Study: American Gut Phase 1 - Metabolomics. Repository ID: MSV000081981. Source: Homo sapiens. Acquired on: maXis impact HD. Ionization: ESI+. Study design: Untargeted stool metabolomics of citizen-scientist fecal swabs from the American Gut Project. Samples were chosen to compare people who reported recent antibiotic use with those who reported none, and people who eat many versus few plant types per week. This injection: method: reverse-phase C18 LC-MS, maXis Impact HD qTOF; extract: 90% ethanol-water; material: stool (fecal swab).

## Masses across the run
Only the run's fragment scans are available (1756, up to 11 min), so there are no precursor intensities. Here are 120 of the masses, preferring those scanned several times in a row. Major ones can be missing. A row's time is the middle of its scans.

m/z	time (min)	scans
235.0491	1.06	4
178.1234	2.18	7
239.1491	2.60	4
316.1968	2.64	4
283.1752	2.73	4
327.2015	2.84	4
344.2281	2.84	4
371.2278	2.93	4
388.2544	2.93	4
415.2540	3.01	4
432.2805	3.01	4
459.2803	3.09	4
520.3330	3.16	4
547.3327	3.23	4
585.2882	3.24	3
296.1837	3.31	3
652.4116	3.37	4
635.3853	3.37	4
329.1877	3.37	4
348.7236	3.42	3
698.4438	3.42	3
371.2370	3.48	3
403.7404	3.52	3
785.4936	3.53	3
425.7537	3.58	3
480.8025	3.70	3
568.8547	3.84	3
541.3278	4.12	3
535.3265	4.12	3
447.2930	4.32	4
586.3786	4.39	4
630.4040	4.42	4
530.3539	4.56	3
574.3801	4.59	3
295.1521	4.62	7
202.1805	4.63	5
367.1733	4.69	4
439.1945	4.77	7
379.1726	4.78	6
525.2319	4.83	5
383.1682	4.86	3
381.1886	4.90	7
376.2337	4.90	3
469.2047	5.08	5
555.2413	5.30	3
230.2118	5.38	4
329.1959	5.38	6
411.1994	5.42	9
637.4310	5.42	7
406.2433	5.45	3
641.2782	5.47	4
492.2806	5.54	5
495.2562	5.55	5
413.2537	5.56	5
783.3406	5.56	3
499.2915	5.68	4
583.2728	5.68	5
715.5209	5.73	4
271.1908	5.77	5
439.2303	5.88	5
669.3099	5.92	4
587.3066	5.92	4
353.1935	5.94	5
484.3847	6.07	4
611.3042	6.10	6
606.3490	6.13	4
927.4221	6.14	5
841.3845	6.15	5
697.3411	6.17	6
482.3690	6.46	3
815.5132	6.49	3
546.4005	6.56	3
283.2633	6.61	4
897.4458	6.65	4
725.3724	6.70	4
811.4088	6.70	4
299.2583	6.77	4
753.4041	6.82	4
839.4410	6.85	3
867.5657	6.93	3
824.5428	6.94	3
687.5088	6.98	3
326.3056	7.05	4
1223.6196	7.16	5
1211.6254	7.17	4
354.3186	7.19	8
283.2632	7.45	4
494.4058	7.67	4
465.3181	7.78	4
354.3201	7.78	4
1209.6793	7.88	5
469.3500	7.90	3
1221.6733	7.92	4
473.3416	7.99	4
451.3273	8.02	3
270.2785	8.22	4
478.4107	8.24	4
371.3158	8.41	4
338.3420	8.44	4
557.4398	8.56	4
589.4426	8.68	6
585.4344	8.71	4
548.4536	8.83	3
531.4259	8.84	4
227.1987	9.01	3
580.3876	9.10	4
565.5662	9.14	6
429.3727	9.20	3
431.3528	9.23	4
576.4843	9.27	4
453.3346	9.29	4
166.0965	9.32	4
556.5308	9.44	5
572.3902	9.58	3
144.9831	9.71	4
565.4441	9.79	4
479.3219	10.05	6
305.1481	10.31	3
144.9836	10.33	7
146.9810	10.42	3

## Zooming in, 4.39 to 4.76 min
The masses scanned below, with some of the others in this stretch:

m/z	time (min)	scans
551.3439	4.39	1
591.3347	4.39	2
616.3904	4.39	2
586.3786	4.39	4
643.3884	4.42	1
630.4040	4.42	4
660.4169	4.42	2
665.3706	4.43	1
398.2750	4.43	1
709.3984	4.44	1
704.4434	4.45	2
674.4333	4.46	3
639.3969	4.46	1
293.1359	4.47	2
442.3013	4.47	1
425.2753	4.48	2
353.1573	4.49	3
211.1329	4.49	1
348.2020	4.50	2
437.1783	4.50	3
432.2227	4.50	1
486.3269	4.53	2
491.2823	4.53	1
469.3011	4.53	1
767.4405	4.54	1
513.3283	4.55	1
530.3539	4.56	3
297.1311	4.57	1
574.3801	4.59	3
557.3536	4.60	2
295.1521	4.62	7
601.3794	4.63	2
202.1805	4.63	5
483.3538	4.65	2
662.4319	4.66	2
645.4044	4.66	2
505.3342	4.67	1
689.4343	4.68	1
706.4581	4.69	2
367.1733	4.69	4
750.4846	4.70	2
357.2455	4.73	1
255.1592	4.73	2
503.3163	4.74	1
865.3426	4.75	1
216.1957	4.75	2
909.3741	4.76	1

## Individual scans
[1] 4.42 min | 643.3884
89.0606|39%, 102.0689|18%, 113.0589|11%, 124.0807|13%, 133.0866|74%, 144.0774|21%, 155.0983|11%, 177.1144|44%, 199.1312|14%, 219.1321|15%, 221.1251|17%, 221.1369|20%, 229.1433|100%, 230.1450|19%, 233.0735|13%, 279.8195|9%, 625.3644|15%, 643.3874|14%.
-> No annotation.

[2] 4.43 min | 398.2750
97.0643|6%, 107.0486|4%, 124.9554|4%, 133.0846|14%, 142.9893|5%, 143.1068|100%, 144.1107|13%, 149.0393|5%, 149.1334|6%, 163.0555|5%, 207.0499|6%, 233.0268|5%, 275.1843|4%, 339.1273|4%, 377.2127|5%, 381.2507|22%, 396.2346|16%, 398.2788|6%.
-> Ion formula probably C18H40NO8+. A better scan would help confirm this.

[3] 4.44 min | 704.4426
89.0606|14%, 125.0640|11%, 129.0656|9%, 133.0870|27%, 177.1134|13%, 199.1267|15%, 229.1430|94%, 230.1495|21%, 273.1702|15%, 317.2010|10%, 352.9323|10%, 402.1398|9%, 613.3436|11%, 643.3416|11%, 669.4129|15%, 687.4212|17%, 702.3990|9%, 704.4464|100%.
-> Ion formula probably C32H66NO15+. The call may need more than this one scan.

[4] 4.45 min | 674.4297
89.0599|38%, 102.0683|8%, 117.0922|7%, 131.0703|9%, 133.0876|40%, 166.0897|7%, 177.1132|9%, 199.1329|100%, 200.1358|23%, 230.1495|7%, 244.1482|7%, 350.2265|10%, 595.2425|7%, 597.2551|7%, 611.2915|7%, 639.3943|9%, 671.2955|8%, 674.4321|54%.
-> Ion formula probably C31H64NO14+. A better scan would help confirm this.

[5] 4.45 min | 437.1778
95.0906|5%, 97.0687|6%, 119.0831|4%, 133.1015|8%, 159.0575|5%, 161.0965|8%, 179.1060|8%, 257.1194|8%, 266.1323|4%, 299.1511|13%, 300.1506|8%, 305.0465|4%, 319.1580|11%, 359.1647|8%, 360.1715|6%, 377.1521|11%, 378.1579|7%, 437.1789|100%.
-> Ion formula C20H30NaO9+; adduct and structure open. A better scan would help confirm this.

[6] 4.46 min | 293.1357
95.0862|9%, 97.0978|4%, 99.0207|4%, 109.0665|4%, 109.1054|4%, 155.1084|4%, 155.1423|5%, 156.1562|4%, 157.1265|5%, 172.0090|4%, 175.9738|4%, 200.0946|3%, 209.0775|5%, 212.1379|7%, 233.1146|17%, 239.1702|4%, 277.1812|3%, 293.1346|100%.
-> Fragment formulas: 233.1146 C12H18NaO3+, 95.0862 C7H11+. Ion formula C14H22NaO5+; adduct and structure open.

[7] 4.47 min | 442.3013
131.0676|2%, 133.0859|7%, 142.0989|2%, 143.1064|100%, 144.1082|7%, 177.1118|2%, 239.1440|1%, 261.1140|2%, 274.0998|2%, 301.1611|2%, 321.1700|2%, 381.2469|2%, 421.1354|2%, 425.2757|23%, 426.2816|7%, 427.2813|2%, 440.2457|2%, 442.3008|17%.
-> Assigned product ions: 425.2757 C20H41O9+, 143.1064 C8H15O2+. [M+NH4]+ of C20H40O9, probably CCCCCC(=O)OCCOCCOCCOCCOCCOCCOCCO. Likely class: Fatty Acyls.
Ranked candidates for C20H40O9 [M+NH4]+:
  CCCCCC(=O)OCCOCCOCCOCCOCCOCCOCCO 73%
  none of these 27%

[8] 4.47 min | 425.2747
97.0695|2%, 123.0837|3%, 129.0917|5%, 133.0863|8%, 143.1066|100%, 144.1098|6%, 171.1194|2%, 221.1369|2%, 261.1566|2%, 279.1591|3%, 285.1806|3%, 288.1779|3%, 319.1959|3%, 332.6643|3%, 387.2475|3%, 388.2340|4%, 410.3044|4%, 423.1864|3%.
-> Elutes with scan 7, and the two masses fit one molecule, C20H40O9, as [M+NH4]+ there and [M+H]+ here. The ion is then C20H41O9+.

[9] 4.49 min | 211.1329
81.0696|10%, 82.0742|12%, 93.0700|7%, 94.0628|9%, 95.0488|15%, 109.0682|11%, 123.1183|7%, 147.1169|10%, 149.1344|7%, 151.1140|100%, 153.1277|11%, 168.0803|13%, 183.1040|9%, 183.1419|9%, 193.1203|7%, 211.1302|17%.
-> Assigned product ions: 153.1277 C10H17O+, 95.0488 C6H7O+, 81.0696 C6H9+. Likely formula C12H18O3 ([M+H]+, ion C12H19O3+). Some main peaks are unassigned, so the spectrum may be mixed.

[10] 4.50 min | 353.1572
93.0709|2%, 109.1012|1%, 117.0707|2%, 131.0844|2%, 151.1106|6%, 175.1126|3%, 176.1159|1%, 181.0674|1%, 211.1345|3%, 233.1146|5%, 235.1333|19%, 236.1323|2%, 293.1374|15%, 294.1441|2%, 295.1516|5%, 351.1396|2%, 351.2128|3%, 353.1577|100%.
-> Assigned product ions: 293.1374 C16H21O5+, 235.1333 C14H19O3+, 233.1146 C12H18NaO3+, 151.1106 C10H15O+. Ion formula probably C16H26NaO7+.

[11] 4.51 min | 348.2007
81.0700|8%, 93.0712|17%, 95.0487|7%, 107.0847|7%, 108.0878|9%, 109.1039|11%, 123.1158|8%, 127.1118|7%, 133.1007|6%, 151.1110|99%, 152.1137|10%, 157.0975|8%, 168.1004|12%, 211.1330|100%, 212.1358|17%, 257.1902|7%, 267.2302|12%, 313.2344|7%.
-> Fragment formulas: 211.1330 C12H19O3+, 151.1110 C10H15O+, 81.0700 C6H9+. Ion formula probably C16H30NO7+.
Ranked candidates for C16H26O7 [M+NH4]+:
  Picrocrocin, CC1=C(C=O)C(C)(C)CC(OC2OC(CO)C(O)C(O)C2O)C1 23%
  Iridodial glucoside, CC1=COC(OC2OC(CO)C(O)C(O)C2O)C2C(C)CCC12 6%
  none of these 71%

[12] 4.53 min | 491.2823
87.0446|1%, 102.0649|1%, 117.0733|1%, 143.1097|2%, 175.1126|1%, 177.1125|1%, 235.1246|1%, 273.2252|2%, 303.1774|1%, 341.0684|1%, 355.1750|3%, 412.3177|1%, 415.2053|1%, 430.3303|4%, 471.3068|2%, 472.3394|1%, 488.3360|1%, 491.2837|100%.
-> Ion formula C22H44NaO10+; adduct and structure open. Another ion of the same compound would help confirm this.

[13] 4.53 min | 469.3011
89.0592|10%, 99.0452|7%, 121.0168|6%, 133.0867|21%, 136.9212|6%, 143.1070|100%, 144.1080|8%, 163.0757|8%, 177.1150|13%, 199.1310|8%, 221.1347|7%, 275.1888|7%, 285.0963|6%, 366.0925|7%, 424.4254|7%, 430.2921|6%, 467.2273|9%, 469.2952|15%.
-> Assigned ions: 163.0757 C10H11O2+, 143.1070 C8H15O2+, 89.0592 C4H9O2+. Ion formula probably C22H45O10+.

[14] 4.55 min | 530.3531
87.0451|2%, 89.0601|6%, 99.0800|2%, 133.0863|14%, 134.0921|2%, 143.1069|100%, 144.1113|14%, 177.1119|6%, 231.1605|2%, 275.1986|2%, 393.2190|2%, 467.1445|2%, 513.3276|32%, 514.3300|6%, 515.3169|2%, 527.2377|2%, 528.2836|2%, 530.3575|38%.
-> Assigned product ions: 513.3276 C24H49O11+, 143.1069 C8H15O2+, 89.0601 C4H9O2+. [M+NH4]+ of C24H48O11, probably CCCCCC(=O)OCCOCCOCCOCCOCCOCCOCCOCCOCCO. Likely class: Fatty Acyls.
Ranked candidates for C24H48O11 [M+NH4]+:
  CCCCCC(=O)OCCOCCOCCOCCOCCOCCOCCOCCOCCO 70%
  none of these 30%

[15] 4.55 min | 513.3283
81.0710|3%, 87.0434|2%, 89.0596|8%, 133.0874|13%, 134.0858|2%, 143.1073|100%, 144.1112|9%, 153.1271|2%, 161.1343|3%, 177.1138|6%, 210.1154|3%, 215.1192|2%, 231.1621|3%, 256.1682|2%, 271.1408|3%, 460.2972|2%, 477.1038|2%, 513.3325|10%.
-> Elutes with scan 14, and together they fit one molecule, C24H48O11, as [M+NH4]+ there and [M+H]+ here. [M+H]+ of C24H48O11; best candidate, uncertain: CCCCCC(=O)OCCOCCOCCOCCOCCOCCOCCOCCOCCO. A better scan would help confirm this.
Ranked candidates for C24H48O11 [M+H]+:
  CCCCCC(=O)OCCOCCOCCOCCOCCOCCOCCOCCOCCO 52%
  none of these 48%

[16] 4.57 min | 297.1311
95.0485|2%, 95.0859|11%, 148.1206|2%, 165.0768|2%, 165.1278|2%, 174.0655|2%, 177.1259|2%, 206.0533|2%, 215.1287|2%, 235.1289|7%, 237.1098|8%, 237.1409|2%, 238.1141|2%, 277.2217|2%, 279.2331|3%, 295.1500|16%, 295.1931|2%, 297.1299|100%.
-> Fragment formulas: 237.1098 C11H18NaO4+, 235.1289 C12H20NaO3+, 95.0859 C7H11+. Ion formula probably C13H22NaO6+.

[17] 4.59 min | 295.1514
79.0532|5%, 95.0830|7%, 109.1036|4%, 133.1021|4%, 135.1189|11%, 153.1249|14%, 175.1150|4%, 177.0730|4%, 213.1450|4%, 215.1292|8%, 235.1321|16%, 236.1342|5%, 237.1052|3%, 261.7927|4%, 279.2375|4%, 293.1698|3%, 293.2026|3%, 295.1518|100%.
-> Assigned ions: 235.1321 C14H19O3+, 153.1249 C8H18NaO+, 79.0532 C6H7+. Likely formula C14H24O5 ([M+Na]+, ion C14H24NaO5+).

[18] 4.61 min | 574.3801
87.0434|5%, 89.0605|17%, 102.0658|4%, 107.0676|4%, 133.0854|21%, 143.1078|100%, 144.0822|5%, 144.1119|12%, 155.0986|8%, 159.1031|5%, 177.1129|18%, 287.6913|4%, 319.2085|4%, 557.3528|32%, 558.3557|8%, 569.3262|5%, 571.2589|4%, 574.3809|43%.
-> Ion formula probably C26H56NO12+. A better scan would help confirm this.

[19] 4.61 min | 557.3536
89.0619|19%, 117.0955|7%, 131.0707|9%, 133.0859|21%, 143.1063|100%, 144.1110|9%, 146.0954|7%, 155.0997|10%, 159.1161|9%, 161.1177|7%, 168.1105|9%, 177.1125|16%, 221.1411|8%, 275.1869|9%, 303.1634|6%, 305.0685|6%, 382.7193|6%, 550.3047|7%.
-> Likely formula C26H52O12 ([M+H]+, ion C26H53O12+).

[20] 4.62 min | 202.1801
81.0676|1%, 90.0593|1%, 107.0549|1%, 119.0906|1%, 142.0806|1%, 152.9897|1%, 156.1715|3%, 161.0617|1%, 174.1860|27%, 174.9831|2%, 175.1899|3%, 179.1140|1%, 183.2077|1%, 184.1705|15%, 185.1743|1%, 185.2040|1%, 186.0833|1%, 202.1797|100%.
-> Ion formula C11H24NO2+; adduct and structure open. A better scan would help confirm this.

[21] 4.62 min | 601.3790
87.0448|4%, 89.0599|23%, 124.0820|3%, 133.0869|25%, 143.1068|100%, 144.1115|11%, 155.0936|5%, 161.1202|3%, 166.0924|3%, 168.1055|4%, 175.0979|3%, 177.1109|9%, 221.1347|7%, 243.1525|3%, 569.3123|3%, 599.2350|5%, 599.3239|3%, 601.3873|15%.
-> Ion formula probably C28H57O13+. A better scan would help confirm this.

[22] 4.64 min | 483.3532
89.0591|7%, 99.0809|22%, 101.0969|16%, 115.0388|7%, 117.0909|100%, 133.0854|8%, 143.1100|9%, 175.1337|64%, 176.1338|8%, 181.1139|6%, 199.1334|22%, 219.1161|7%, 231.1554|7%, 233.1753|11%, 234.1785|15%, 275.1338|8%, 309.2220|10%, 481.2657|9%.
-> Peaks explained: 233.1753 C12H25O4+, 199.1334 C11H19O3+, 117.0909 C6H13O2+, 99.0809 C6H11O+. [M+H]+ of C24H50O9, probably PPG (8), CC(O)COC(C)COC(C)COC(C)COC(C)COC(C)COC(C)COC(C)CO. Likely class: Organooxygen compounds.
Ranked candidates for C24H50O9 [M+H]+:
  PPG (8), CC(O)COC(C)COC(C)COC(C)COC(C)COC(C)COC(C)COC(C)CO 85%
  CC(O)COC(C)COC(C)COC(C)COCC(C)OCC(C)OCC(C)OCC(C)O 5%
  none of these 10%

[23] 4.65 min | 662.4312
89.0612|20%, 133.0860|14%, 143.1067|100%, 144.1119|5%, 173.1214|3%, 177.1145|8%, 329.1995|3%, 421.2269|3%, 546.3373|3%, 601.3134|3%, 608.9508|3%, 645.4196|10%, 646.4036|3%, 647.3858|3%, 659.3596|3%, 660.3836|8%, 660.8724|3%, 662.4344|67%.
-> Ion formula probably C30H64NO14+. A better scan would help confirm this.

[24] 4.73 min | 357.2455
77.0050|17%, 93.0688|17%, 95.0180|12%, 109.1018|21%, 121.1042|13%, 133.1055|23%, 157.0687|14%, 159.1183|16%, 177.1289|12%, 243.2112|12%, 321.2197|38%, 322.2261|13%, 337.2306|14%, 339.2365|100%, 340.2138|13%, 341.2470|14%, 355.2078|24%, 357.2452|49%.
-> Small ions: 109.1018 C8H13+.

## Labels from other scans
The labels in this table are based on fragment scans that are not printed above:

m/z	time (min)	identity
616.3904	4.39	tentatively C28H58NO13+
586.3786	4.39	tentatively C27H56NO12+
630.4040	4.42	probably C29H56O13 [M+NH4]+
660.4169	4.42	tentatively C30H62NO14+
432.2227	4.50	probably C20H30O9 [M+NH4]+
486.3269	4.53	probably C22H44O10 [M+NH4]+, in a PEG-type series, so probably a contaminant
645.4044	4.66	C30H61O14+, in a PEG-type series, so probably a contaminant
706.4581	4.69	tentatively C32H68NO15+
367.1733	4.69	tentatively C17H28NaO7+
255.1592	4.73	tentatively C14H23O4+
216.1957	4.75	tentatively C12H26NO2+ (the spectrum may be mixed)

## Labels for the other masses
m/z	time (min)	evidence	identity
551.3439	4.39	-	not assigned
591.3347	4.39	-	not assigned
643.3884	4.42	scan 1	not assigned
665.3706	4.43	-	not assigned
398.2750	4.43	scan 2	tentatively C18H40NO8+, in a PEG-type series, so probably a contaminant
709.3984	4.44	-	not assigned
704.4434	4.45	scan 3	tentatively C32H66NO15+
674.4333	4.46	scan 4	tentatively C31H64NO14+
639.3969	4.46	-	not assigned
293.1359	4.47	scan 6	probably C14H22NaO5+
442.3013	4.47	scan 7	likely CCCCCC(=O)OCCOCCOCCOCCOCCOCCOCCO, C20H40O9 [M+NH4]+, usually a lab contaminant
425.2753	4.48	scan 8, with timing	probably [M+H]+ of the molecule that gives 442.3013 (likely CCCCCC(=O)OCCOCCOCCOCCOCCOCCOCCO), usually a lab contaminant
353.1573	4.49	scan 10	tentatively C16H26NaO7+
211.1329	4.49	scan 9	probably C12H18O3 [M+H]+ (the spectrum may be mixed)
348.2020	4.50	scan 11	tentatively C16H30NO7+
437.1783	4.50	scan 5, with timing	probably [M+Na]+ of the molecule that gives 432.2227 (C20H30O9)
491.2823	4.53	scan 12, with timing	probably [M+Na]+ of the molecule that gives 486.3269 (C22H44O10), in a PEG-type series, so probably a contaminant
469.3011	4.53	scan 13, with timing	probably [M+H]+ of the molecule that gives 486.3269 (C22H44O10), in a PEG-type series, so probably a contaminant
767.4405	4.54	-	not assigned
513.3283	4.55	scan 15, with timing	probably [M+H]+ of the molecule that gives 530.3539 (likely CCCCCC(=O)OCCOCCOCCOCCOCCOCCOCCOCCOCCO), usually a lab contaminant
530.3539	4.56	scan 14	likely CCCCCC(=O)OCCOCCOCCOCCOCCOCCOCCOCCOCCO, C24H48O11 [M+NH4]+, usually a lab contaminant
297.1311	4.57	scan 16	tentatively C13H22NaO6+
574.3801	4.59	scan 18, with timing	probably [M+NH4]+ of the molecule that gives 557.3536 (C26H52O12), in a PEG-type series, so probably a contaminant
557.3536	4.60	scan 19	probably C26H52O12 [M+H]+, in a PEG-type series, so probably a contaminant
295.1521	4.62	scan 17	probably C14H24O5 [M+Na]+
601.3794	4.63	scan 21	tentatively C28H57O13+, in a PEG-type series, so probably a contaminant
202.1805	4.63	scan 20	probably C11H24NO2+
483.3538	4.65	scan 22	likely PPG (8), C24H50O9 [M+H]+, usually a lab contaminant
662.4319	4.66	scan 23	tentatively C30H64NO14+
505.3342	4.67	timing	probably [M+Na]+ of the molecule that gives 483.3538 (likely PPG (8)), usually a lab contaminant
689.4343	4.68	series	probably a PEG-type polymer or detergent, in a series 44.026 Da apart in neutral mass
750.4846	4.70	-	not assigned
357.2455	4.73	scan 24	not assigned
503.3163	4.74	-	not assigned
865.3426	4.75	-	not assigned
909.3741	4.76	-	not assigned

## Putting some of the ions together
- At 4.47 min, 2 masses probably come from one molecule, likely CCCCCC(=O)OCCOCCOCCOCCOCCOCCOCCO (C20H40O9), usually a lab contaminant: 442.3013 [M+NH4]+ and 425.2753 [M+H]+.
- At 4.50 min, 2 masses probably come from one molecule, C20H30O9: 432.2227 [M+NH4]+ and 437.1783 [M+Na]+.
- At 4.53 min, 3 masses probably come from one molecule, C22H44O10, in a PEG-type series, so probably a contaminant: 486.3269 [M+NH4]+, 469.3011 [M+H]+ and 491.2823 [M+Na]+.
- At 4.56 min, 2 masses probably come from one molecule, likely CCCCCC(=O)OCCOCCOCCOCCOCCOCCOCCOCCOCCO (C24H48O11), usually a lab contaminant: 530.3539 [M+NH4]+ and 513.3283 [M+H]+.
- At 4.60 min, 2 masses probably come from one molecule, C26H52O12, in a PEG-type series, so probably a contaminant: 557.3536 [M+H]+ and 574.3801 [M+NH4]+.
- At 4.65 min, 2 masses probably come from one molecule, likely PPG (8) (C24H50O9), usually a lab contaminant: 483.3538 [M+H]+ and 505.3342 [M+Na]+.